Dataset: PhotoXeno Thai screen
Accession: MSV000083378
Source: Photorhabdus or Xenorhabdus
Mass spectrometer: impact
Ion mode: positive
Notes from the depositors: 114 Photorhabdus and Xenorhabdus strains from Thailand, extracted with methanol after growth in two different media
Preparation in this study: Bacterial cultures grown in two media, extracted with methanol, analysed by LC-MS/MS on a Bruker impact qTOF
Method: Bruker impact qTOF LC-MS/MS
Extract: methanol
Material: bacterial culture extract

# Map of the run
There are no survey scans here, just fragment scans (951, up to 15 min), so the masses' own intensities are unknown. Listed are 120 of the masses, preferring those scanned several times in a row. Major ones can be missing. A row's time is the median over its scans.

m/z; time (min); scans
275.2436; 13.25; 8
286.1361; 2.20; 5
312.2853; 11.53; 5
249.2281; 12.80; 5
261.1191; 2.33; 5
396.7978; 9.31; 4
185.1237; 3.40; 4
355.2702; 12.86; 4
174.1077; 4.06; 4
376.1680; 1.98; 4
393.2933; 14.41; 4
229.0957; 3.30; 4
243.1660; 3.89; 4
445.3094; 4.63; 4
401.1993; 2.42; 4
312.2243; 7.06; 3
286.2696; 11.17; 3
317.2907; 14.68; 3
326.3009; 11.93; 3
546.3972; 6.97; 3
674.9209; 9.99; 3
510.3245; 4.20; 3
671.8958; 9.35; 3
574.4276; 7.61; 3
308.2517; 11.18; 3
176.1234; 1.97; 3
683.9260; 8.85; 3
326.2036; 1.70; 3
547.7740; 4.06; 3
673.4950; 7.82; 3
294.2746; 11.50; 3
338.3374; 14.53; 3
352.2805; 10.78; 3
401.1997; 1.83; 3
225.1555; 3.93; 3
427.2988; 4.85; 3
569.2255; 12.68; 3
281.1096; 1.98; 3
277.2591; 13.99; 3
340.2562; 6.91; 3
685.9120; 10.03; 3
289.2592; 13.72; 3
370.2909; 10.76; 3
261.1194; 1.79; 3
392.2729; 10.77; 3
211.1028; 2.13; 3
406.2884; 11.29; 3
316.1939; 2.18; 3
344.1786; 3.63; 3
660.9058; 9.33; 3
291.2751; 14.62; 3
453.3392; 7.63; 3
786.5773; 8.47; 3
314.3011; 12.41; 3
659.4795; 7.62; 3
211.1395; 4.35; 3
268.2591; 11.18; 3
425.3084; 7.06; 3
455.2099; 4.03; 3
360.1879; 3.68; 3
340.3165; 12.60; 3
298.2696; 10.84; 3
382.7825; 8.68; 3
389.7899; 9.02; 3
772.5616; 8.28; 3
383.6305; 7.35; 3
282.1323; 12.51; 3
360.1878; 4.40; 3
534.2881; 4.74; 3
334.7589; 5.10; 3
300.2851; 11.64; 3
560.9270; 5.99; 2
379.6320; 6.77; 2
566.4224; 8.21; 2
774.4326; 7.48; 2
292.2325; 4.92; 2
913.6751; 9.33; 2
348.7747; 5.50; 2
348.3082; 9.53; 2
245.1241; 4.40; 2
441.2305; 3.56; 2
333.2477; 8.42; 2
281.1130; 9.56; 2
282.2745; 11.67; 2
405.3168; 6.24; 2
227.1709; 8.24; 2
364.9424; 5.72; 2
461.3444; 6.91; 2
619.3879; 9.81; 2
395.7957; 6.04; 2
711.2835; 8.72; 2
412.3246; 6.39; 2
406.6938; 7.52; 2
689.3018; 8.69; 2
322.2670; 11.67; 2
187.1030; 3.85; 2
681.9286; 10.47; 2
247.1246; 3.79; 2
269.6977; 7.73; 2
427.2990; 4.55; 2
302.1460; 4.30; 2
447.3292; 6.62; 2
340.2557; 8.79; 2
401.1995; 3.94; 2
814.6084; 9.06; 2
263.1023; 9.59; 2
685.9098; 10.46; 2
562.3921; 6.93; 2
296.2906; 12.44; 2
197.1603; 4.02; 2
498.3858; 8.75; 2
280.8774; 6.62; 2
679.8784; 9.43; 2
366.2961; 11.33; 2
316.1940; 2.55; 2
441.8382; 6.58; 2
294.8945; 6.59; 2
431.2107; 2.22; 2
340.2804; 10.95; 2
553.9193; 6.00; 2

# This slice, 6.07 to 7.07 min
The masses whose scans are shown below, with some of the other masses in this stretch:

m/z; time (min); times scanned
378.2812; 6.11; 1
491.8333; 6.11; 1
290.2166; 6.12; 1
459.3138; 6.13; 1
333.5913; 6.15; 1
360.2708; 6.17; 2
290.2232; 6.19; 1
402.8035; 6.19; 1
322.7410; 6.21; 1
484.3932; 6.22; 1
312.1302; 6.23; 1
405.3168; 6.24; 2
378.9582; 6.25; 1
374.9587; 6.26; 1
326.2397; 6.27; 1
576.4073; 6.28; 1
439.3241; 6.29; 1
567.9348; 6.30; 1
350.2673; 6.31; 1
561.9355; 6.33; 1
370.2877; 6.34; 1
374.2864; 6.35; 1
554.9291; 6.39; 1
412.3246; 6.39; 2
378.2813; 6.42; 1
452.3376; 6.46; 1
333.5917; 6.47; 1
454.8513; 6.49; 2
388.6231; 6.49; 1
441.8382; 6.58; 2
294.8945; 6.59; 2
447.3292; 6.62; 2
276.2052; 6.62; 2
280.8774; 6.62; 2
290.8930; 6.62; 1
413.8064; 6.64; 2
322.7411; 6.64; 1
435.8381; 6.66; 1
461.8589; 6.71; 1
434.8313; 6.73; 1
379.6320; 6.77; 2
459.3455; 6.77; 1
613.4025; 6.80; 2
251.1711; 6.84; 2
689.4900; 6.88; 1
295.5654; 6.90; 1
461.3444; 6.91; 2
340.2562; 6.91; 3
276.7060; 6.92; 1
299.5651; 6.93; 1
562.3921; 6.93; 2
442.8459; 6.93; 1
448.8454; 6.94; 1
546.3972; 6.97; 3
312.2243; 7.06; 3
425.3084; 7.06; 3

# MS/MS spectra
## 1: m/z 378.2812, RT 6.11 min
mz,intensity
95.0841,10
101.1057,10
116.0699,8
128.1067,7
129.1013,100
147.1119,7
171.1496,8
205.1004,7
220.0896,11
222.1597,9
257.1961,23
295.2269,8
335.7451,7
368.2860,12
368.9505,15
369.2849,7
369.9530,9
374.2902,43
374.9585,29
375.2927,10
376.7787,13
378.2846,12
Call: Small ions: 116.0699 C5H10NO2+, 101.1057 C5H13N2+.

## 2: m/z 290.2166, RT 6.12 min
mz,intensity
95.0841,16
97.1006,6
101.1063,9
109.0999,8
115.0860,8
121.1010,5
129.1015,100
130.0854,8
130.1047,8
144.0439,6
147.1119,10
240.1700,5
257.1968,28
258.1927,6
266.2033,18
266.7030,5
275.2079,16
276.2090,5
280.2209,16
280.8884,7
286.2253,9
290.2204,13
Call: Small ions: 115.0860 C5H11N2O+, 101.1063 C5H13N2+, 97.1006 C7H13+.

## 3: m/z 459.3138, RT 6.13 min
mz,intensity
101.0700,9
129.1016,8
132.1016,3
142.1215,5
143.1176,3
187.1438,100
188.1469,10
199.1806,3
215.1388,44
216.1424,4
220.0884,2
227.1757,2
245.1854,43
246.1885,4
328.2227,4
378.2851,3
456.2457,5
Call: Ion C22H43N4O6+, likely [M+H]+ of C22H42N4O6; structure open. (p = 0.95).
Annotated peaks:
- 101.0700 C4H9N2O+
- 142.1215 C8H16NO+
- 187.1438 C9H19N2O2+
- 215.1388 C10H19N2O3+
- 245.1854 C12H25N2O3+

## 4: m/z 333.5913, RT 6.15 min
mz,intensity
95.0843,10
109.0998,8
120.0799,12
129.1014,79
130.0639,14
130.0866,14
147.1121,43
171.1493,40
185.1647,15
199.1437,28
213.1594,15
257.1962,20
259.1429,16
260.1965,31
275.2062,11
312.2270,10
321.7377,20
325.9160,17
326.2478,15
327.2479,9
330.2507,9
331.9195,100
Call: No annotation.

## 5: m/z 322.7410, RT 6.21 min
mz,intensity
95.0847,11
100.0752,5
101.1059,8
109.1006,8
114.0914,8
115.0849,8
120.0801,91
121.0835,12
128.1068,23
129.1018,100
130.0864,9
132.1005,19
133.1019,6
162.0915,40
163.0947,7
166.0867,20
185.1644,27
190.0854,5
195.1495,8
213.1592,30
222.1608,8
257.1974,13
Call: Small ions: 115.0849 C5H11N2O+, 101.1059 C5H13N2+.

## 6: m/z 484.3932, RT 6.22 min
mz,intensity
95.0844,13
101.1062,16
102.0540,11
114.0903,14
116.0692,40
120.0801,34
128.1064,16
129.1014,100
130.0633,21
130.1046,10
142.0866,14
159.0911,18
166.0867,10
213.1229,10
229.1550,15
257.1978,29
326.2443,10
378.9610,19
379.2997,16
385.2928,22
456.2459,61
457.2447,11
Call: Small ions: 116.0692 C5H10NO2+, 102.0540 C4H8NO2+, 101.1062 C5H13N2+.

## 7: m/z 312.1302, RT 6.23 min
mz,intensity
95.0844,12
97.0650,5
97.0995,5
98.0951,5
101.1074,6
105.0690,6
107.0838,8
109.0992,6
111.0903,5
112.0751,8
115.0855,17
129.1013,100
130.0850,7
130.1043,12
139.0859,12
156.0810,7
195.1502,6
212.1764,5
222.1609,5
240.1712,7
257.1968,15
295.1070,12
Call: Tentative composition C17H18N3O3+. A better scan would help confirm this.

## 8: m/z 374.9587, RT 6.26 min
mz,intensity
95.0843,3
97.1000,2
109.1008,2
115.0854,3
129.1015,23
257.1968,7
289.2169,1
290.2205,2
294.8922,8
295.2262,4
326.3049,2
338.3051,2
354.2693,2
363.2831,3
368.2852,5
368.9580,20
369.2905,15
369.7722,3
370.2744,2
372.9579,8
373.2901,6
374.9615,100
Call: Small ions: 115.0854 C5H11N2O+, 97.1000 C7H13+.

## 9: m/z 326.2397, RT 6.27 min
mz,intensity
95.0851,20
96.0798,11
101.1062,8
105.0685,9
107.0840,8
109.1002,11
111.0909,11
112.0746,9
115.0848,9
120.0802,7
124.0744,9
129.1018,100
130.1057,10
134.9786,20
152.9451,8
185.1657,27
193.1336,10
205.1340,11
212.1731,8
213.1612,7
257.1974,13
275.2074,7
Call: Formula candidates: C17H32N3O3+, score 0.08. Small ions: 115.0848 C5H11N2O+, 101.1062 C5H13N2+.

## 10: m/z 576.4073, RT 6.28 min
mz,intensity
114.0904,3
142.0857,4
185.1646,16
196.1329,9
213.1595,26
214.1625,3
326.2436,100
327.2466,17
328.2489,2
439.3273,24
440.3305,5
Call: Ion C31H54N5O5+, likely [M+H]+ of C31H53N5O5; structure open. (p = 0.79). Likely class: Carboxylic acids and derivatives.
Ranked candidates for C31H53N5O5 [M+H]+:
- CNC(C(=O)NC(C(=O)N(C)C(C(=O)N(C)C(C(=O)NCCc1ccc(O)cc1)C(C)C)C(C)C)C(C)C)C(C)C (0.22)
- CNC(C(=O)NC(C(=O)N(C)C(C(=O)N(C)C(C(=O)NCCc1ccccc1O)C(C)C)C(C)C)C(C)C)C(C)C (in silico) (0.06)
- other (0.72)
Annotated peaks:
- 185.1646 C10H21N2O+
- 196.1329 C11H18NO2+
- 213.1595 C11H21N2O2+

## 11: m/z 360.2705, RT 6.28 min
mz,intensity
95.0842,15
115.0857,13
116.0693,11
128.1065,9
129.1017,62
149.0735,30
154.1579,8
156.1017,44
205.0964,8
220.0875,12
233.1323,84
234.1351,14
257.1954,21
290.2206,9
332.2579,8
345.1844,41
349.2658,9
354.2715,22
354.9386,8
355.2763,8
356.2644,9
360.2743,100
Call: Small ions: 154.1579 C10H20N+, 116.0693 C5H10NO2+, 115.0857 C5H11N2O+.

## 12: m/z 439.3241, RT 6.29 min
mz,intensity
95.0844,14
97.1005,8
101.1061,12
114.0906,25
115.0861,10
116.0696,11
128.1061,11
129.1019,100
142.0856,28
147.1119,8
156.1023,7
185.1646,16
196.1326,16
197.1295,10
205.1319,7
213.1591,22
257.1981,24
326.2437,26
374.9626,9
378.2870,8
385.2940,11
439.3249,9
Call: Tentative composition C23H43N4O4+. This ion alone may not settle the call. (p = 0.57).
Annotated peaks:
- 95.0844 C7H11+
- 97.1005 C7H13+
- 101.1061 C5H13N2+
- 114.0906 C6H12NO+
- 115.0861 C5H11N2O+
- 116.0696 C5H10NO2+
- 128.1061 C7H14NO+
- 142.0856 C7H12NO2+
- 147.1119 C6H15N2O2+
- 156.1023 C8H14NO2+
- 185.1646 C10H21N2O+
- 196.1326 C11H18NO2+
- 205.1319 C12H17N2O+
- 213.1591 C11H21N2O2+
- 257.1981 C12H25N4O2+
- 385.2940 C23H37N4O+ (3 H2O lost)
- 439.3249 precursor

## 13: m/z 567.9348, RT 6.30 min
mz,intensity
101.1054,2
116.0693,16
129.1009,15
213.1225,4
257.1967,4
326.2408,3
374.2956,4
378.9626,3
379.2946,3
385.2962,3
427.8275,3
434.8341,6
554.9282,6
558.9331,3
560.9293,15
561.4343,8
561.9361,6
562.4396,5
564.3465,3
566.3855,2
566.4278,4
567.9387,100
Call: Small ions: 116.0693 C5H10NO2+, 101.1054 C5H13N2+.

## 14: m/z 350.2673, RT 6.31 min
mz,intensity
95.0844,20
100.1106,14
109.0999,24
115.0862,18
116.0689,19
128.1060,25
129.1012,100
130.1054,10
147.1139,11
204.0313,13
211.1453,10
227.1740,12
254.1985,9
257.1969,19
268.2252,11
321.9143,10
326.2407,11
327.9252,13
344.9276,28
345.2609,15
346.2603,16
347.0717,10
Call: The ion is C21H36NO3+. A better scan would help confirm this. Some main peaks are unassigned, so the spectrum may be mixed.

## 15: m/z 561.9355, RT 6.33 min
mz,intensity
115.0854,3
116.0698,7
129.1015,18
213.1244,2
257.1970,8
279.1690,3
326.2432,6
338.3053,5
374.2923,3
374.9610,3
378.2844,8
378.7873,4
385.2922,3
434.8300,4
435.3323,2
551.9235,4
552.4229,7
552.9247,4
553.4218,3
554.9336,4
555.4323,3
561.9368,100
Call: Small ions: 116.0698 C5H10NO2+, 115.0854 C5H11N2O+.

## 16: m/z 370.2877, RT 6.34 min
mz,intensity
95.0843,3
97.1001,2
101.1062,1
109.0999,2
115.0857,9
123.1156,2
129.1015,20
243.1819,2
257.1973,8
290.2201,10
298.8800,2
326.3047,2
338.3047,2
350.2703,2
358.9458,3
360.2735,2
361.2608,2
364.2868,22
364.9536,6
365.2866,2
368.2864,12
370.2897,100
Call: Small ions: 115.0857 C5H11N2O+, 101.1062 C5H13N2+, 97.1001 C7H13+.

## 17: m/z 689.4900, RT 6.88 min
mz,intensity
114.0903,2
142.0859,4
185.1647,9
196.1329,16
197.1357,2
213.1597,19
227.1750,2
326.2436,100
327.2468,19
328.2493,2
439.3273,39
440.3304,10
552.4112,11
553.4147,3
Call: Ion C37H65N6O6+, likely [M+H]+ of C37H64N6O6; structure open. (p = 0.71).
Ranked candidates for C37H64N6O6 [M+H]+:
- CNC(C(=O)NC(C(=O)N(C)C(C(=O)N(C)C(C(=O)N(C)C(C(=O)NCCc1ccc(O)cc1)C(C)C)C(C)C)C(C)C)C(C)C)C(C)C (0.08)
- CNC(C(=O)NC(C(=O)N(C)C(C(=O)N(C)C(C(=O)N(C)C(C(=O)NCC(O)c1ccccc1)C(C)C)C(C)C)C(C)C)C(C)C)C(C)C (0.07)
- CNC(C(=O)NC(C(=O)N(C)C(C(=O)N(C)C(C(=O)N(C)C(C(=O)NCCc1ccccc1O)C(C)C)C(C)C)C(C)C)C(C)C)C(C)C (in silico) (0.05)
- CNC(C(=O)NC(C(=O)N(C)C(C(=O)N(C)C(C(=O)N(C)C(C(=O)NCCc1cccc(O)c1)C(C)C)C(C)C)C(C)C)C(C)C)C(C)C (in silico) (0.03)
- other (0.77)
Annotated peaks:
- 142.0859 C7H12NO2+
- 185.1647 C10H21N2O+
- 196.1329 C11H18NO2+
- 213.1597 C11H21N2O2+

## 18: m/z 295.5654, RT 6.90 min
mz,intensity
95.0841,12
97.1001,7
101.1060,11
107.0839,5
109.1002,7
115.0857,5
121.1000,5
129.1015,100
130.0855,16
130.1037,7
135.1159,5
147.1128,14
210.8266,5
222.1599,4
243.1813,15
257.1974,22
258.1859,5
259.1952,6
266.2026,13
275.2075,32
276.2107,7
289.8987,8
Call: Unassigned.

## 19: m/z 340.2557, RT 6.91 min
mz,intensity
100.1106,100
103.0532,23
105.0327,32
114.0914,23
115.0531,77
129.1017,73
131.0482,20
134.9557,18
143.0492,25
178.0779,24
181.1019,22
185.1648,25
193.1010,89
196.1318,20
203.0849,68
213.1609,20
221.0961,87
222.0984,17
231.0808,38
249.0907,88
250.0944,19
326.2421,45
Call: Small ions: 100.1106 C6H14N+.

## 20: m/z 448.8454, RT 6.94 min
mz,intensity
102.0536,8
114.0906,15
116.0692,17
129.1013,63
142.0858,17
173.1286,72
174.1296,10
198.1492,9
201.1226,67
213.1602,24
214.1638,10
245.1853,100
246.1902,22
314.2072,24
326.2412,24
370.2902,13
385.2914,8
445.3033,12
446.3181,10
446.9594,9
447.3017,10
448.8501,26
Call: Small ions: 116.0692 C5H10NO2+, 102.0536 C4H8NO2+.

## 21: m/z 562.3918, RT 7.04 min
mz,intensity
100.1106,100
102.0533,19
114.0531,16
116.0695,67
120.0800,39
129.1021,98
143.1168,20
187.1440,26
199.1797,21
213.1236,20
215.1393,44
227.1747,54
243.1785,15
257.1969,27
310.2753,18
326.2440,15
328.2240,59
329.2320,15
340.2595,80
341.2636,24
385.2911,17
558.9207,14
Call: Small ions: 116.0695 C5H10NO2+, 102.0533 C4H8NO2+, 100.1106 C6H14N+.

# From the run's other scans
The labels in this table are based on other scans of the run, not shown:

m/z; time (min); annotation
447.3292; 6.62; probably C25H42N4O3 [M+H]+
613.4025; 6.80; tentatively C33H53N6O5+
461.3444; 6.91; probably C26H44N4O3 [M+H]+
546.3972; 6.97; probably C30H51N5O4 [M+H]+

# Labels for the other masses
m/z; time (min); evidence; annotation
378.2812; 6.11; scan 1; unknown
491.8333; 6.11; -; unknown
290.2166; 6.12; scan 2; unknown
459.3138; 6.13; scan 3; probably C22H42N4O6 [M+H]+
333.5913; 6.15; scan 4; unknown
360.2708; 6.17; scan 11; unknown
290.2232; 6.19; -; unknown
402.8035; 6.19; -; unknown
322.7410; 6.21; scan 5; unknown
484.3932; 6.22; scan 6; unknown
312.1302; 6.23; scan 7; tentatively C17H18N3O3+
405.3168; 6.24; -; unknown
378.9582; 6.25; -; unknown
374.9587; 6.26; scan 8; unknown
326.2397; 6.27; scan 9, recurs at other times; unknown (perhaps background, or a peak's tail)
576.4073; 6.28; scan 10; probably C31H53N5O5 [M+H]+
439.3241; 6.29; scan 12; tentatively C23H43N4O4+
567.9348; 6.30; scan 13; unknown
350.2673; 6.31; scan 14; probably C21H36NO3+ (the spectrum may be mixed)
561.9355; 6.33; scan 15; unknown
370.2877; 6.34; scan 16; unknown
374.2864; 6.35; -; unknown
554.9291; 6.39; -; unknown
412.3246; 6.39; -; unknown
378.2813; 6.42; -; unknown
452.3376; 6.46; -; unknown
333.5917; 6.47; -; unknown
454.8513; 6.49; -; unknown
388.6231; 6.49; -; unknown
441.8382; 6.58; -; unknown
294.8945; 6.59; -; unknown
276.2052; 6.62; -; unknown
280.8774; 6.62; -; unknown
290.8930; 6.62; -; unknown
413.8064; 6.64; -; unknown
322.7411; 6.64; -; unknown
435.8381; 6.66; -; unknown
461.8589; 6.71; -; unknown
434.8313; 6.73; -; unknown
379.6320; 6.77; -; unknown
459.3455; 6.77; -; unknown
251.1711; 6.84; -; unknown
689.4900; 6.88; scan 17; probably C37H64N6O6 [M+H]+
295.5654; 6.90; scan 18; unknown
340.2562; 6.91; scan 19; unknown
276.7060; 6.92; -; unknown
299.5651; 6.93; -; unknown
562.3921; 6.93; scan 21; unknown
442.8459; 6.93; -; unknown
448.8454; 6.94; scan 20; unknown
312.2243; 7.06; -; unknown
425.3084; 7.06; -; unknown